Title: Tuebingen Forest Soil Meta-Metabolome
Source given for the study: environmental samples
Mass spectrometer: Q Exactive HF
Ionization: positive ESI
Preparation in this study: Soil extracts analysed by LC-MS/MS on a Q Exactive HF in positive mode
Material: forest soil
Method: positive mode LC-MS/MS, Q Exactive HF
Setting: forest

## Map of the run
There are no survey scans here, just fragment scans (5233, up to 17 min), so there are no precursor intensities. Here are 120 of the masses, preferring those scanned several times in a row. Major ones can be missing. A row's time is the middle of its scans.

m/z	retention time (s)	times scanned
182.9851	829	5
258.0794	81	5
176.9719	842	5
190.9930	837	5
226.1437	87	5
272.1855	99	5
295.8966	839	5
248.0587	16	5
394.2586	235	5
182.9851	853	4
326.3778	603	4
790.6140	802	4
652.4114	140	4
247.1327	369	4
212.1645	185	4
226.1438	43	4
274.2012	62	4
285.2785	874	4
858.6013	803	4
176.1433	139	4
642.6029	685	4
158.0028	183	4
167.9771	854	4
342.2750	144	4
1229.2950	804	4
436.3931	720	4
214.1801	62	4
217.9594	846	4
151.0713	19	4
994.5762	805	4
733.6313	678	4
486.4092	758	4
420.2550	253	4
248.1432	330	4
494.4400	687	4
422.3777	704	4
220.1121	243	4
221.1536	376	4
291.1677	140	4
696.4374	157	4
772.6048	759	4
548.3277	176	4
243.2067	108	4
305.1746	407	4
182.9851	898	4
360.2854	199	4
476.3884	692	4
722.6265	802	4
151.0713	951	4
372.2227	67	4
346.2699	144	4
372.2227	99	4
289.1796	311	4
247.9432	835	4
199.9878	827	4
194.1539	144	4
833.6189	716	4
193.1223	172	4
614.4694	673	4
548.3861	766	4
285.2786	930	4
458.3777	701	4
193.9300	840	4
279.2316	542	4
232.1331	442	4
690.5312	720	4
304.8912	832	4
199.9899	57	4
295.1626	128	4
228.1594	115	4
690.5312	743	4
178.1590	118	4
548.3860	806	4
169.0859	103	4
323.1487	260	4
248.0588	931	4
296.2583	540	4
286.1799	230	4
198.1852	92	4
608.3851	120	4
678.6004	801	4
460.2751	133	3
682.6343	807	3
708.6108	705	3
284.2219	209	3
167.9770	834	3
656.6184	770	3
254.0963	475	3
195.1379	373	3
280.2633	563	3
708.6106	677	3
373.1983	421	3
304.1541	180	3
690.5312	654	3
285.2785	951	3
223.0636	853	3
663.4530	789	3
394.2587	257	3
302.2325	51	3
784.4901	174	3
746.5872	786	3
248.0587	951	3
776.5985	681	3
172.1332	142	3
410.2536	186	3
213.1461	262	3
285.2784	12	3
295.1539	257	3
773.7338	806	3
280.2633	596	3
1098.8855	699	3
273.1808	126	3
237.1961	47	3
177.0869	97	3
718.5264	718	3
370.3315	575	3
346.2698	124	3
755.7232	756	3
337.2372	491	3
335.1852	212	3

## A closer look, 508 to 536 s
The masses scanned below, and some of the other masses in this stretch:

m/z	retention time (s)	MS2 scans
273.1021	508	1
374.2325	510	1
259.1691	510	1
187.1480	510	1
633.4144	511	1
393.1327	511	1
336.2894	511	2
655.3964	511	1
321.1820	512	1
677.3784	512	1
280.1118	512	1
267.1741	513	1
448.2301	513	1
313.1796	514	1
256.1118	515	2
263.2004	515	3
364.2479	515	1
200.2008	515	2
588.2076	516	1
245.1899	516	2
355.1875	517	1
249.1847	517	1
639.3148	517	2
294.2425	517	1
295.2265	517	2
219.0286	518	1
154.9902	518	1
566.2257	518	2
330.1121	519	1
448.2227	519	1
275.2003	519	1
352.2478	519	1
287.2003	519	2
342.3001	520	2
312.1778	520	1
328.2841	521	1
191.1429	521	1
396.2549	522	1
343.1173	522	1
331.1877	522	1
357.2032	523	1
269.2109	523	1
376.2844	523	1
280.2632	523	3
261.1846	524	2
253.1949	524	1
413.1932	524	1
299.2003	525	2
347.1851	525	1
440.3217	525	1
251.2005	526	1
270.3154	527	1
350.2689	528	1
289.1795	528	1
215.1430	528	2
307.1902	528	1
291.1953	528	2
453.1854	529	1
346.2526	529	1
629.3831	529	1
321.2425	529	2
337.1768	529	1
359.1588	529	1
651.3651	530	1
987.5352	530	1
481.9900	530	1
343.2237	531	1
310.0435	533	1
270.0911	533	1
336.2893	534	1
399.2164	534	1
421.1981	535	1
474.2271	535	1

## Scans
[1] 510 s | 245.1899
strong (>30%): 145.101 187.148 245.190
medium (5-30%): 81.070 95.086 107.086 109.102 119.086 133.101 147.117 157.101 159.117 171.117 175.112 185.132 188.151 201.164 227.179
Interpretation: Composition C17H25O+; not identified further.
Peaks:
- m/z 245.190 C17H25O+ precursor
- m/z 227.179 C17H23+ (loss of H2O)
- m/z 201.164 C15H21+ (loss of C2H4O)
- m/z 187.148 C14H19+ (loss of C3H6O)
- m/z 185.132 C14H17+ (loss of C3H8O)
- m/z 175.112 C12H15O+ (loss of C5H10)
- m/z 171.117 C13H15+ (loss of C4H10O)
- m/z 157.101 C12H13+ (loss of C5H12O)
- m/z 119.086 C9H11+
- m/z 109.102 C8H13+
- m/z 107.086 C8H11+
- m/z 95.086 C7H11+
- m/z 81.070 C6H9+

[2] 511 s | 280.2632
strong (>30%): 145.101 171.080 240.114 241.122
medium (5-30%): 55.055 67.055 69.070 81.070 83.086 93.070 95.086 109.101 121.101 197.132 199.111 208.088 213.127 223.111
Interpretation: Best ion formula, uncertain: C18H34NO+. This scan alone may not settle the call. Some main peaks are unassigned, so the spectrum may be mixed.

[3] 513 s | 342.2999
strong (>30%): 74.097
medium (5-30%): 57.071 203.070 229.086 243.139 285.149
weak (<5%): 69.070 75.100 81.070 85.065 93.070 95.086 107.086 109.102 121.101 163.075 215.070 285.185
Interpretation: C20H40NO3+; most likely C20H39NO3 as [M+H]+. No structure assigned.
Peaks:
- m/z 109.102 C8H13+
- m/z 95.086 C7H11+
- m/z 81.070 C6H9+
- m/z 74.097 C4H12N+
- m/z 57.071 C4H9+
Candidates for C20H39NO3 [M+H]+, with the chance of each:
- 16-(butylamino)-16-oxohexadecanoic acid, CCCCNC(=O)CCCCCCCCCCCCCCC(=O)O (0.14)
- CC(C)CNC(=O)CCCCCCCCCCCCCCC(=O)O (in silico) (0.05)
- other (0.81)

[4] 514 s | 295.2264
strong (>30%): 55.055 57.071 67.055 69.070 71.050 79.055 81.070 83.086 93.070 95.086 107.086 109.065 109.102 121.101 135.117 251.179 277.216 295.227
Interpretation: Composition C18H31O3+; not identified further.
Peaks:
- m/z 295.227 C18H31O3+ precursor
- m/z 277.216 C18H29O2+ (loss of H2O)
- m/z 135.117 C10H15+
- m/z 109.102 C8H13+
- m/z 109.065 C7H9O+
- m/z 107.086 C8H11+
- m/z 95.086 C7H11+
- m/z 93.070 C7H9+
- m/z 83.086 C6H11+
- m/z 81.070 C6H9+
- m/z 79.055 C6H7+
- m/z 71.050 C4H7O+
- m/z 69.070 C5H9+
- m/z 67.055 C5H7+
- m/z 57.071 C4H9+
- m/z 55.055 C4H7+

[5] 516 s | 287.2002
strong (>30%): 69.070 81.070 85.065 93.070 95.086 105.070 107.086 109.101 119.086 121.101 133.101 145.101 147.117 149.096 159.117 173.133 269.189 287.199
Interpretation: Composition C19H27O2+; not identified further.
Peaks:
- m/z 287.199 C19H27O2+ precursor
- m/z 173.133 C13H17+
- m/z 149.096 C10H13O+
- m/z 119.086 C9H11+
- m/z 109.101 C8H13+
- m/z 107.086 C8H11+
- m/z 105.070 C8H9+
- m/z 95.086 C7H11+
- m/z 93.070 C7H9+
- m/z 85.065 C5H9O+
- m/z 81.070 C6H9+
- m/z 69.070 C5H9+

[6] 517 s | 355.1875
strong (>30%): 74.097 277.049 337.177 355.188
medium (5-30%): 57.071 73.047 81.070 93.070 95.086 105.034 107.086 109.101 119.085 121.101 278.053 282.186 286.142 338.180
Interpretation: Best ion formula, uncertain: C20H28NaO4+. Some main peaks are unassigned, so the spectrum may be mixed.

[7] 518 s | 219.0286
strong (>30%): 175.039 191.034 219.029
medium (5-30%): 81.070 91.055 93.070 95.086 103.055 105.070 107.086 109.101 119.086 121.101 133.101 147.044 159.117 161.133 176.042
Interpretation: C11H7O5+; most likely C11H6O5 as [M+H]+. No structure assigned.
Peaks:
- m/z 219.029 C11H7O5+ precursor
- m/z 191.034 C10H7O4+ (loss of CO)
- m/z 175.039 C10H7O3+ (loss of CO2)
- m/z 147.044 C9H7O2+ (loss of C2O3)
- m/z 103.055 C8H7+

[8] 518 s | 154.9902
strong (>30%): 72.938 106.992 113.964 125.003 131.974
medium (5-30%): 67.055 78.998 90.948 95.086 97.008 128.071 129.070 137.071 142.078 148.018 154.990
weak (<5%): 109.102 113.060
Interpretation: Likely iron adduct ion: FeC4H7N2O+.

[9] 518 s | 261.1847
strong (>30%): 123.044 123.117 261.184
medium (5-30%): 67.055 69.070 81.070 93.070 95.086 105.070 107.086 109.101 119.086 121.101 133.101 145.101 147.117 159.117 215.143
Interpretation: Composition C17H25O2+; not identified further.
Peaks:
- m/z 261.184 C17H25O2+ precursor
- m/z 215.143 C15H19O+ (loss of C2H6O)
- m/z 123.117 C9H15+
- m/z 123.044 C7H7O2+
- m/z 119.086 C9H11+
- m/z 109.101 C8H13+
- m/z 107.086 C8H11+
- m/z 105.070 C8H9+
- m/z 95.086 C7H11+
- m/z 93.070 C7H9+
- m/z 81.070 C6H9+
- m/z 69.070 C5H9+
- m/z 67.055 C5H7+

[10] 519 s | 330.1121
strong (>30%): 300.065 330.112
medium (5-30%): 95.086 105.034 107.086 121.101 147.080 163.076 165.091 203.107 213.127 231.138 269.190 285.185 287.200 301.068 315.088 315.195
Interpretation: Tentative formulas, best first: C21H16NO3+ 0.38. By mass alone: 147.080 C10H11O+, 107.086 C8H11+, 95.086 C7H11+.

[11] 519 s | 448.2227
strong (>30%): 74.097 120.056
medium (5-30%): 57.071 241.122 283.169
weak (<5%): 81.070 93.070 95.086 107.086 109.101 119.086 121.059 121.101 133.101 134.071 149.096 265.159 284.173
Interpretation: Tentative formulas, best first: C26H30N3O4+ 0.74. The first would be C26H29N3O4 as [M+H]+. If C26H30N3O4+: fragments: 283.169 C19H23O2+, 241.122 C16H17O2+, 120.056 C6H6N3+, 95.086 C7H11+, 74.097 C4H12N+, 57.071 C4H9+.

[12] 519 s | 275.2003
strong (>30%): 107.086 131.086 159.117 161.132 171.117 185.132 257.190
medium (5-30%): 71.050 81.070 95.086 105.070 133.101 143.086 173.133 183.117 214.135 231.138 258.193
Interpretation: C18H27O2+; most likely C18H26O2 as [M+H]+. No structure assigned.
Peaks:
- m/z 257.190 C18H25O+ (loss of H2O)
- m/z 231.138 C15H19O2+ (loss of C3H8)
- m/z 214.135 C15H18O+•
- m/z 185.132 C14H17+ (loss of C4H10O2)
- m/z 173.133 C13H17+
- m/z 171.117 C13H15+
- m/z 161.132 C12H17+
- m/z 143.086 C11H11+
- m/z 107.086 C8H11+
- m/z 105.070 C8H9+
- m/z 95.086 C7H11+
- m/z 81.070 C6H9+
- m/z 71.050 C4H7O+
Candidates for C18H26O2 [M+H]+, with the chance of each:
- CC(=O)C=CC=C(C)C=CC1=C(C)C(O)CCC1(C)C (0.07)
- CC1(C)C(=O)CCC2(C)C3=CCCCC3(C=O)CCC12 (0.06)
- other (0.87)

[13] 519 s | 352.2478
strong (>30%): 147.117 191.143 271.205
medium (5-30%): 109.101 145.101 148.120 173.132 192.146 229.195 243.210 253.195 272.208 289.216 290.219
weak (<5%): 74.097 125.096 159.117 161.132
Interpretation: C20H34NO4+; most likely C20H30O4 as [M+NH4]+. No structure assigned.
Peaks:
- m/z 289.216 C19H29O2+ (loss of CH5NO2)
- m/z 271.205 C19H27O+
- m/z 253.195 C19H25+
- m/z 243.210 C18H27+
- m/z 229.195 C17H25+
- m/z 191.143 C13H19O+
- m/z 173.132 C13H17+
- m/z 161.132 C12H17+
- m/z 125.096 C8H13O+
- m/z 109.101 C8H13+

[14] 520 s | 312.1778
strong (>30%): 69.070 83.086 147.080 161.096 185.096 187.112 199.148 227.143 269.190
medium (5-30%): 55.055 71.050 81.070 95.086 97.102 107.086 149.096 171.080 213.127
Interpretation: Best ion formula, uncertain: C12H22N7O3+. The call may need more than this one scan.
Peaks:
- m/z 97.102 C7H13+
- m/z 95.086 C7H11+
- m/z 83.086 C6H11+
- m/z 81.070 C6H9+
- m/z 71.050 C4H7O+
- m/z 69.070 C5H9+
- m/z 55.055 C4H7+
Candidates for C12H21N7O3 [M+H]+, with the chance of each:
- arginylhistidine, N=C(N)NCCCC(N)C(=O)NC(Cc1cnc[nH]1)C(=O)O (0.20)
- histidylarginine, NC(N)=NCCCC(NC(=O)C(N)Cc1cnc[nH]1)C(=O)O (0.03)
- other (0.77)

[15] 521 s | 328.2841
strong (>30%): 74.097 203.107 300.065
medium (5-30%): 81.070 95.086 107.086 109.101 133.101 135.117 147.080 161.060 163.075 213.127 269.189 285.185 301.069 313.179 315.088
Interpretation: Best ion formula, uncertain: C19H38NO3+. Some main peaks are unassigned, so the spectrum may be mixed.

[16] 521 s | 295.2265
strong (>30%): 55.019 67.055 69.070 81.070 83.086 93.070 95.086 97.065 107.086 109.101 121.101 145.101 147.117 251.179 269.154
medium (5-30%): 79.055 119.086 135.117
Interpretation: Composition C18H31O3+; not identified further.
Peaks:
- m/z 135.117 C10H15+
- m/z 119.086 C9H11+
- m/z 109.101 C8H13+
- m/z 107.086 C8H11+
- m/z 97.065 C6H9O+
- m/z 95.086 C7H11+
- m/z 93.070 C7H9+
- m/z 83.086 C6H11+
- m/z 81.070 C6H9+
- m/z 79.055 C6H7+
- m/z 69.070 C5H9+
- m/z 67.055 C5H7+
- m/z 55.019 C3H3O+

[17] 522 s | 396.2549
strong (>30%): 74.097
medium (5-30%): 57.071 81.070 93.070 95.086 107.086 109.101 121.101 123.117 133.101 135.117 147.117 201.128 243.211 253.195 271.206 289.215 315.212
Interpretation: By mass alone: 135.117 C10H15+, 123.117 C9H15+, 109.101 C8H13+, 107.086 C8H11+, 95.086 C7H11+, 93.070 C7H9+, 81.070 C6H9+, 74.097 C4H12N+.

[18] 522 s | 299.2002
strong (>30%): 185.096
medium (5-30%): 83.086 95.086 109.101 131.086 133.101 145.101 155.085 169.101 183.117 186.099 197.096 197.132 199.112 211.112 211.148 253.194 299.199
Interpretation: Composition C20H27O2+; not identified further.
Peaks:
- m/z 299.199 C20H27O2+ precursor
- m/z 211.148 C16H19+ (loss of C4H8O2)
- m/z 211.112 C15H15O+ (loss of C5H12O)
- m/z 199.112 C14H15O+
- m/z 197.096 C14H13O+
- m/z 185.096 C13H13O+
- m/z 183.117 C14H15+
- m/z 169.101 C13H13+
- m/z 155.085 C12H11+
- m/z 109.101 C8H13+
- m/z 95.086 C7H11+
- m/z 83.086 C6H11+

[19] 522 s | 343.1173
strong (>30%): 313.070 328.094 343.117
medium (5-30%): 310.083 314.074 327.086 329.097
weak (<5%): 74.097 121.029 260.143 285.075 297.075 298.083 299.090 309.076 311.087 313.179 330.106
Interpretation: C19H19O6+; most likely C19H18O6 as [M+H]+. No structure assigned. Class: Flavonoids.
Peaks:
- m/z 343.117 C19H19O6+ precursor
- m/z 328.094 C18H16O6+•
- m/z 327.086 C18H15O6+ (loss of CH4)
- m/z 313.070 C17H13O6+ (loss of C2H6)
- m/z 310.083 C18H14O5+•
- m/z 309.076 C18H13O5+
- m/z 285.075 C16H13O5+ (loss of C3H6O)
Candidates for C19H18O6 [M+H]+, with the chance of each:
- zapotin, COc1cccc(OC)c1-c1cc(=O)c2c(OC)c(OC)ccc2o1 (0.11)
- other (0.89)

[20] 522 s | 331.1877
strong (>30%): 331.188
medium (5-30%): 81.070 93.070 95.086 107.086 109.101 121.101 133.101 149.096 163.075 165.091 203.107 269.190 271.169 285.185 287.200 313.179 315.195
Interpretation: Best ion formula, uncertain: C18H28NaO4+.
Peaks:
- m/z 331.188 C18H28NaO4+ precursor
- m/z 271.169 C18H23O2+
- m/z 203.107 C13H15O2+
- m/z 165.091 C10H13O2+
- m/z 163.075 C10H11O2+
- m/z 149.096 C10H13O+
- m/z 109.101 C8H13+
- m/z 107.086 C8H11+
- m/z 95.086 C7H11+
- m/z 93.070 C7H9+
- m/z 81.070 C6H9+

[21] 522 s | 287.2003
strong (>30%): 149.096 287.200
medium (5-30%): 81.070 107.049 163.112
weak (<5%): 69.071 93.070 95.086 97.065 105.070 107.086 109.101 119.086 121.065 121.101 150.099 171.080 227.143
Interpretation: Composition C19H27O2+; not identified further.
Peaks:
- m/z 287.200 C19H27O2+ precursor
- m/z 227.143 C16H19O+ (loss of C3H8O)
- m/z 171.080 C12H11O+
- m/z 163.112 C11H15O+
- m/z 149.096 C10H13O+
- m/z 121.065 C8H9O+
- m/z 119.086 C9H11+
- m/z 109.101 C8H13+
- m/z 107.086 C8H11+
- m/z 107.049 C7H7O+
- m/z 105.070 C8H9+
- m/z 97.065 C6H9O+
- m/z 95.086 C7H11+
- m/z 93.070 C7H9+
- m/z 81.070 C6H9+
- m/z 69.071 C5H9+

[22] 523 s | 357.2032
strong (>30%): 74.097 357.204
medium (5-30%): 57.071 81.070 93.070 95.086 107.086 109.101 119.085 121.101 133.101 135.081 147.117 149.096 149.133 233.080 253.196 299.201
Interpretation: C20H30NaO4+; most likely C20H30O4 as [M+Na]+. No structure assigned.
Peaks:
- m/z 357.204 C20H30NaO4+ precursor
- m/z 299.201 C20H27O2+
- m/z 253.196 C19H25+
- m/z 149.133 C11H17+
- m/z 149.096 C10H13O+
- m/z 135.081 C9H11O+
- m/z 119.085 C9H11+
- m/z 109.101 C8H13+
- m/z 107.086 C8H11+
- m/z 95.086 C7H11+
- m/z 93.070 C7H9+
- m/z 81.070 C6H9+
- m/z 57.071 C4H9+

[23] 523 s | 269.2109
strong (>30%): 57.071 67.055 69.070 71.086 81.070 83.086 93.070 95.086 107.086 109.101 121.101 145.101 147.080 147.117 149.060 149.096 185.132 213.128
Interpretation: C16H29O3+; most likely C16H28O3 as [M+H]+. No structure assigned.
Peaks:
- m/z 185.132 C14H17+
- m/z 147.080 C10H11O+
- m/z 109.101 C8H13+
- m/z 107.086 C8H11+
- m/z 95.086 C7H11+
- m/z 93.070 C7H9+
- m/z 83.086 C6H11+
- m/z 81.070 C6H9+
- m/z 71.086 C5H11+
- m/z 69.070 C5H9+
- m/z 67.055 C5H7+
- m/z 57.071 C4H9+

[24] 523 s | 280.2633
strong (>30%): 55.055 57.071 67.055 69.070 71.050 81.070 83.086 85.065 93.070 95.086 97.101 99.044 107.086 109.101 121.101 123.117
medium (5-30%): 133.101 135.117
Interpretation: Composition C18H34NO+; not identified further. Class: Fatty Acyls.
Peaks:
- m/z 135.117 C10H15+
- m/z 123.117 C9H15+
- m/z 109.101 C8H13+
- m/z 107.086 C8H11+
- m/z 97.101 C7H13+
- m/z 95.086 C7H11+
- m/z 93.070 C7H9+
- m/z 85.065 C5H9O+
- m/z 83.086 C6H11+
- m/z 81.070 C6H9+
- m/z 71.050 C4H7O+
- m/z 69.070 C5H9+
- m/z 67.055 C5H7+
- m/z 57.071 C4H9+
- m/z 55.055 C4H7+

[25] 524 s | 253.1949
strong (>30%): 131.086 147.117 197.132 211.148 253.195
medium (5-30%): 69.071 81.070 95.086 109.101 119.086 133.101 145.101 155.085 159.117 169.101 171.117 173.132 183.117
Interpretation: Composition C19H25+; not identified further.
Peaks:
- m/z 253.195 C19H25+ precursor
- m/z 211.148 C16H19+ (loss of C3H6)
- m/z 197.132 C15H17+ (loss of C4H8)
- m/z 183.117 C14H15+ (loss of C5H10)
- m/z 173.132 C13H17+ (loss of C6H8)
- m/z 171.117 C13H15+ (loss of C6H10)
- m/z 169.101 C13H13+ (loss of C6H12)
- m/z 155.085 C12H11+ (loss of C7H14)
- m/z 119.086 C9H11+
- m/z 109.101 C8H13+
- m/z 95.086 C7H11+
- m/z 81.070 C6H9+
- m/z 69.071 C5H9+

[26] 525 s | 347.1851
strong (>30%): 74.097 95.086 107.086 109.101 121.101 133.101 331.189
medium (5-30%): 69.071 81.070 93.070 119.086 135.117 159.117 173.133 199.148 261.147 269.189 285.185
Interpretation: Composition C20H27O5+; not identified further.
Peaks:
- m/z 285.185 C19H25O2+ (loss of CH2O3)
- m/z 199.148 C15H19+
- m/z 173.133 C13H17+
- m/z 135.117 C10H15+
- m/z 119.086 C9H11+
- m/z 109.101 C8H13+
- m/z 107.086 C8H11+
- m/z 95.086 C7H11+
- m/z 93.070 C7H9+
- m/z 81.070 C6H9+
- m/z 69.071 C5H9+

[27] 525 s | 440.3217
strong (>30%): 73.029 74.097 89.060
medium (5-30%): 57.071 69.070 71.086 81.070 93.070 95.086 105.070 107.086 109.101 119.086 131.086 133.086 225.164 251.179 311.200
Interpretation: Best ion formula, uncertain: C21H46NO8+. The call may need more than this one scan.
Peaks:
- m/z 225.164 C17H21+
- m/z 119.086 C9H11+
- m/z 109.101 C8H13+
- m/z 107.086 C8H11+
- m/z 105.070 C8H9+
- m/z 95.086 C7H11+
- m/z 93.070 C7H9+
- m/z 89.060 C4H9O2+
- m/z 81.070 C6H9+
- m/z 73.029 C3H5O2+
- m/z 71.086 C5H11+
- m/z 69.070 C5H9+
- m/z 57.071 C4H9+

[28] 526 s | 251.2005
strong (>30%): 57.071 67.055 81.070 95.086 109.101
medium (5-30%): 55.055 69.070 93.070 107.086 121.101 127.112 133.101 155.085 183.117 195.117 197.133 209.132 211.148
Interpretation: Composition C16H27O2+; not identified further.
Peaks:
- m/z 127.112 C8H15O+
- m/z 109.101 C8H13+
- m/z 107.086 C8H11+
- m/z 95.086 C7H11+
- m/z 93.070 C7H9+
- m/z 81.070 C6H9+
- m/z 69.070 C5H9+
- m/z 67.055 C5H7+
- m/z 57.071 C4H9+
- m/z 55.055 C4H7+

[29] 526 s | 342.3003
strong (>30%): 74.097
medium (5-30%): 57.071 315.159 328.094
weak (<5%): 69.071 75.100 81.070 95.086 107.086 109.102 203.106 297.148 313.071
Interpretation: Composition C20H40NO3+; not identified further.
Peaks:
- m/z 74.097 C4H12N+
- m/z 57.071 C4H9+

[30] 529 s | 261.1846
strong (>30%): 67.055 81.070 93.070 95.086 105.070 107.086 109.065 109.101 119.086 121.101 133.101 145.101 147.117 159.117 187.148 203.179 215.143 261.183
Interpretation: Best ion formula, uncertain: C17H25O2+.
Peaks:
- m/z 261.183 C17H25O2+ precursor
- m/z 215.143 C15H19O+ (loss of C2H6O)
- m/z 203.179 C15H23+ (loss of C2H2O2)
- m/z 187.148 C14H19+ (loss of C3H6O2)
- m/z 119.086 C9H11+
- m/z 109.101 C8H13+
- m/z 109.065 C7H9O+
- m/z 107.086 C8H11+
- m/z 105.070 C8H9+
- m/z 95.086 C7H11+
- m/z 93.070 C7H9+
- m/z 81.070 C6H9+
- m/z 67.055 C5H7+

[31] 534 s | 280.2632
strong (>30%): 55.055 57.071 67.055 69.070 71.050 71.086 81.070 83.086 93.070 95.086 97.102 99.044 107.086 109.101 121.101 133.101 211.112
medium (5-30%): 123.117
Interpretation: Best ion formula, uncertain: C18H34NO+.
Peaks:
- m/z 123.117 C9H15+
- m/z 109.101 C8H13+
- m/z 107.086 C8H11+
- m/z 97.102 C7H13+
- m/z 95.086 C7H11+
- m/z 93.070 C7H9+
- m/z 83.086 C6H11+
- m/z 81.070 C6H9+
- m/z 71.086 C5H11+
- m/z 71.050 C4H7O+
- m/z 69.070 C5H9+
- m/z 67.055 C5H7+
- m/z 57.071 C4H9+
- m/z 55.055 C4H7+

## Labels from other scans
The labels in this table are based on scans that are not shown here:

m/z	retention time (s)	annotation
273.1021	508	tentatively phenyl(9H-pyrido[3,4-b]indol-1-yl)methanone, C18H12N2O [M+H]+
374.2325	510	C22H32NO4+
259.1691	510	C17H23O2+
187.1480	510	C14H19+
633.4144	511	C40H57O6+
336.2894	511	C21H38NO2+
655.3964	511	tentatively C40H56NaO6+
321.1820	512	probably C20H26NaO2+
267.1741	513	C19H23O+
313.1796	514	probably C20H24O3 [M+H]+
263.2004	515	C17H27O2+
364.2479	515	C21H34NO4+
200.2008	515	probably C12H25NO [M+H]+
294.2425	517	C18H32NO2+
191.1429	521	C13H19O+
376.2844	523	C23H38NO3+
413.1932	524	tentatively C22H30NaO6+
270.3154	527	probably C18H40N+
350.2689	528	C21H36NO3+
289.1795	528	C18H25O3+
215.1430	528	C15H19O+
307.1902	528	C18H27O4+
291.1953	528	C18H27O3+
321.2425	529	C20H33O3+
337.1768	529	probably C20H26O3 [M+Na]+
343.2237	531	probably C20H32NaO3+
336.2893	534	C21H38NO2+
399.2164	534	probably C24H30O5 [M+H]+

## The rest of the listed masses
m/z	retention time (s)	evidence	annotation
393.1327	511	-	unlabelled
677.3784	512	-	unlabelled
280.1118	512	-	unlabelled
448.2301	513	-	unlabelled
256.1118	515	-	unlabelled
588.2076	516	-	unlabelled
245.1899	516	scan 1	C17H25O+
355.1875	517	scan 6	tentatively C20H28NaO4+ (the spectrum may be mixed)
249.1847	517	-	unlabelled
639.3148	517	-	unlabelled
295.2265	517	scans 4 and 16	C18H31O3+
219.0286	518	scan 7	probably C11H6O5 [M+H]+
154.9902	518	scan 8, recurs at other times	probably an iron adduct ion (perhaps background, or a peak's tail)
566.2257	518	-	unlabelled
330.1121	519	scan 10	unlabelled
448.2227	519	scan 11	unlabelled
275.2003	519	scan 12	probably C18H26O2 [M+H]+
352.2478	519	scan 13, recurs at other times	probably C20H30O4 [M+NH4]+ (perhaps background, or a peak's tail)
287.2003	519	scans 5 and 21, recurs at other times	C19H27O2+ (perhaps background, or a peak's tail)
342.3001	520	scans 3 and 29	probably C20H39NO3 [M+H]+
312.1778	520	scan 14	tentatively C12H22N7O3+
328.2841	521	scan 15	tentatively C19H38NO3+ (the spectrum may be mixed)
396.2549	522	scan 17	unlabelled
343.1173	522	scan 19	probably C19H18O6 [M+H]+
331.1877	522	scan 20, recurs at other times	tentatively C18H28NaO4+ (perhaps background, or a peak's tail)
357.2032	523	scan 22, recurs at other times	probably C20H30O4 [M+Na]+ (perhaps background, or a peak's tail)
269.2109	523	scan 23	probably C16H28O3 [M+H]+
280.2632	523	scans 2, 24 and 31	tentatively C18H34NO+ (the spectrum may be mixed)
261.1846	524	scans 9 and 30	C17H25O2+
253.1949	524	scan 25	C19H25+
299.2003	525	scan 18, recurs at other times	C20H27O2+ (perhaps background, or a peak's tail)
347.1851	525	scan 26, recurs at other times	C20H27O5+ (perhaps background, or a peak's tail)
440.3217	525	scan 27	tentatively C21H46NO8+
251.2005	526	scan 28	C16H27O2+
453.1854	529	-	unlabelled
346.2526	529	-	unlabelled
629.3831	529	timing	probably [2M+H]+ of the molecule that gives 337.1768 (C20H26O3)
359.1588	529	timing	probably [M+2Na-H]+ of the molecule that gives 337.1768 (C20H26O3)
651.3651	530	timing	probably [2M+Na]+ of the molecule that gives 337.1768 (C20H26O3)
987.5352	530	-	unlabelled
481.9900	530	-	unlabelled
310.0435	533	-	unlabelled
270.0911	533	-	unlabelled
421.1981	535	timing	probably [M+Na]+ of the molecule that gives 399.2164 (C24H30O5)
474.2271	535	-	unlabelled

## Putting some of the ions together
- At 529 s, 4 masses probably come from one molecule, C20H26O3: 337.1768 [M+Na]+, 359.1588 [M+2Na-H]+, 629.3831 [2M+H]+ and 651.3651 [2M+Na]+.
- At 534 s, 2 masses probably come from one molecule, C24H30O5: 399.2164 [M+H]+ and 421.1981 [M+Na]+.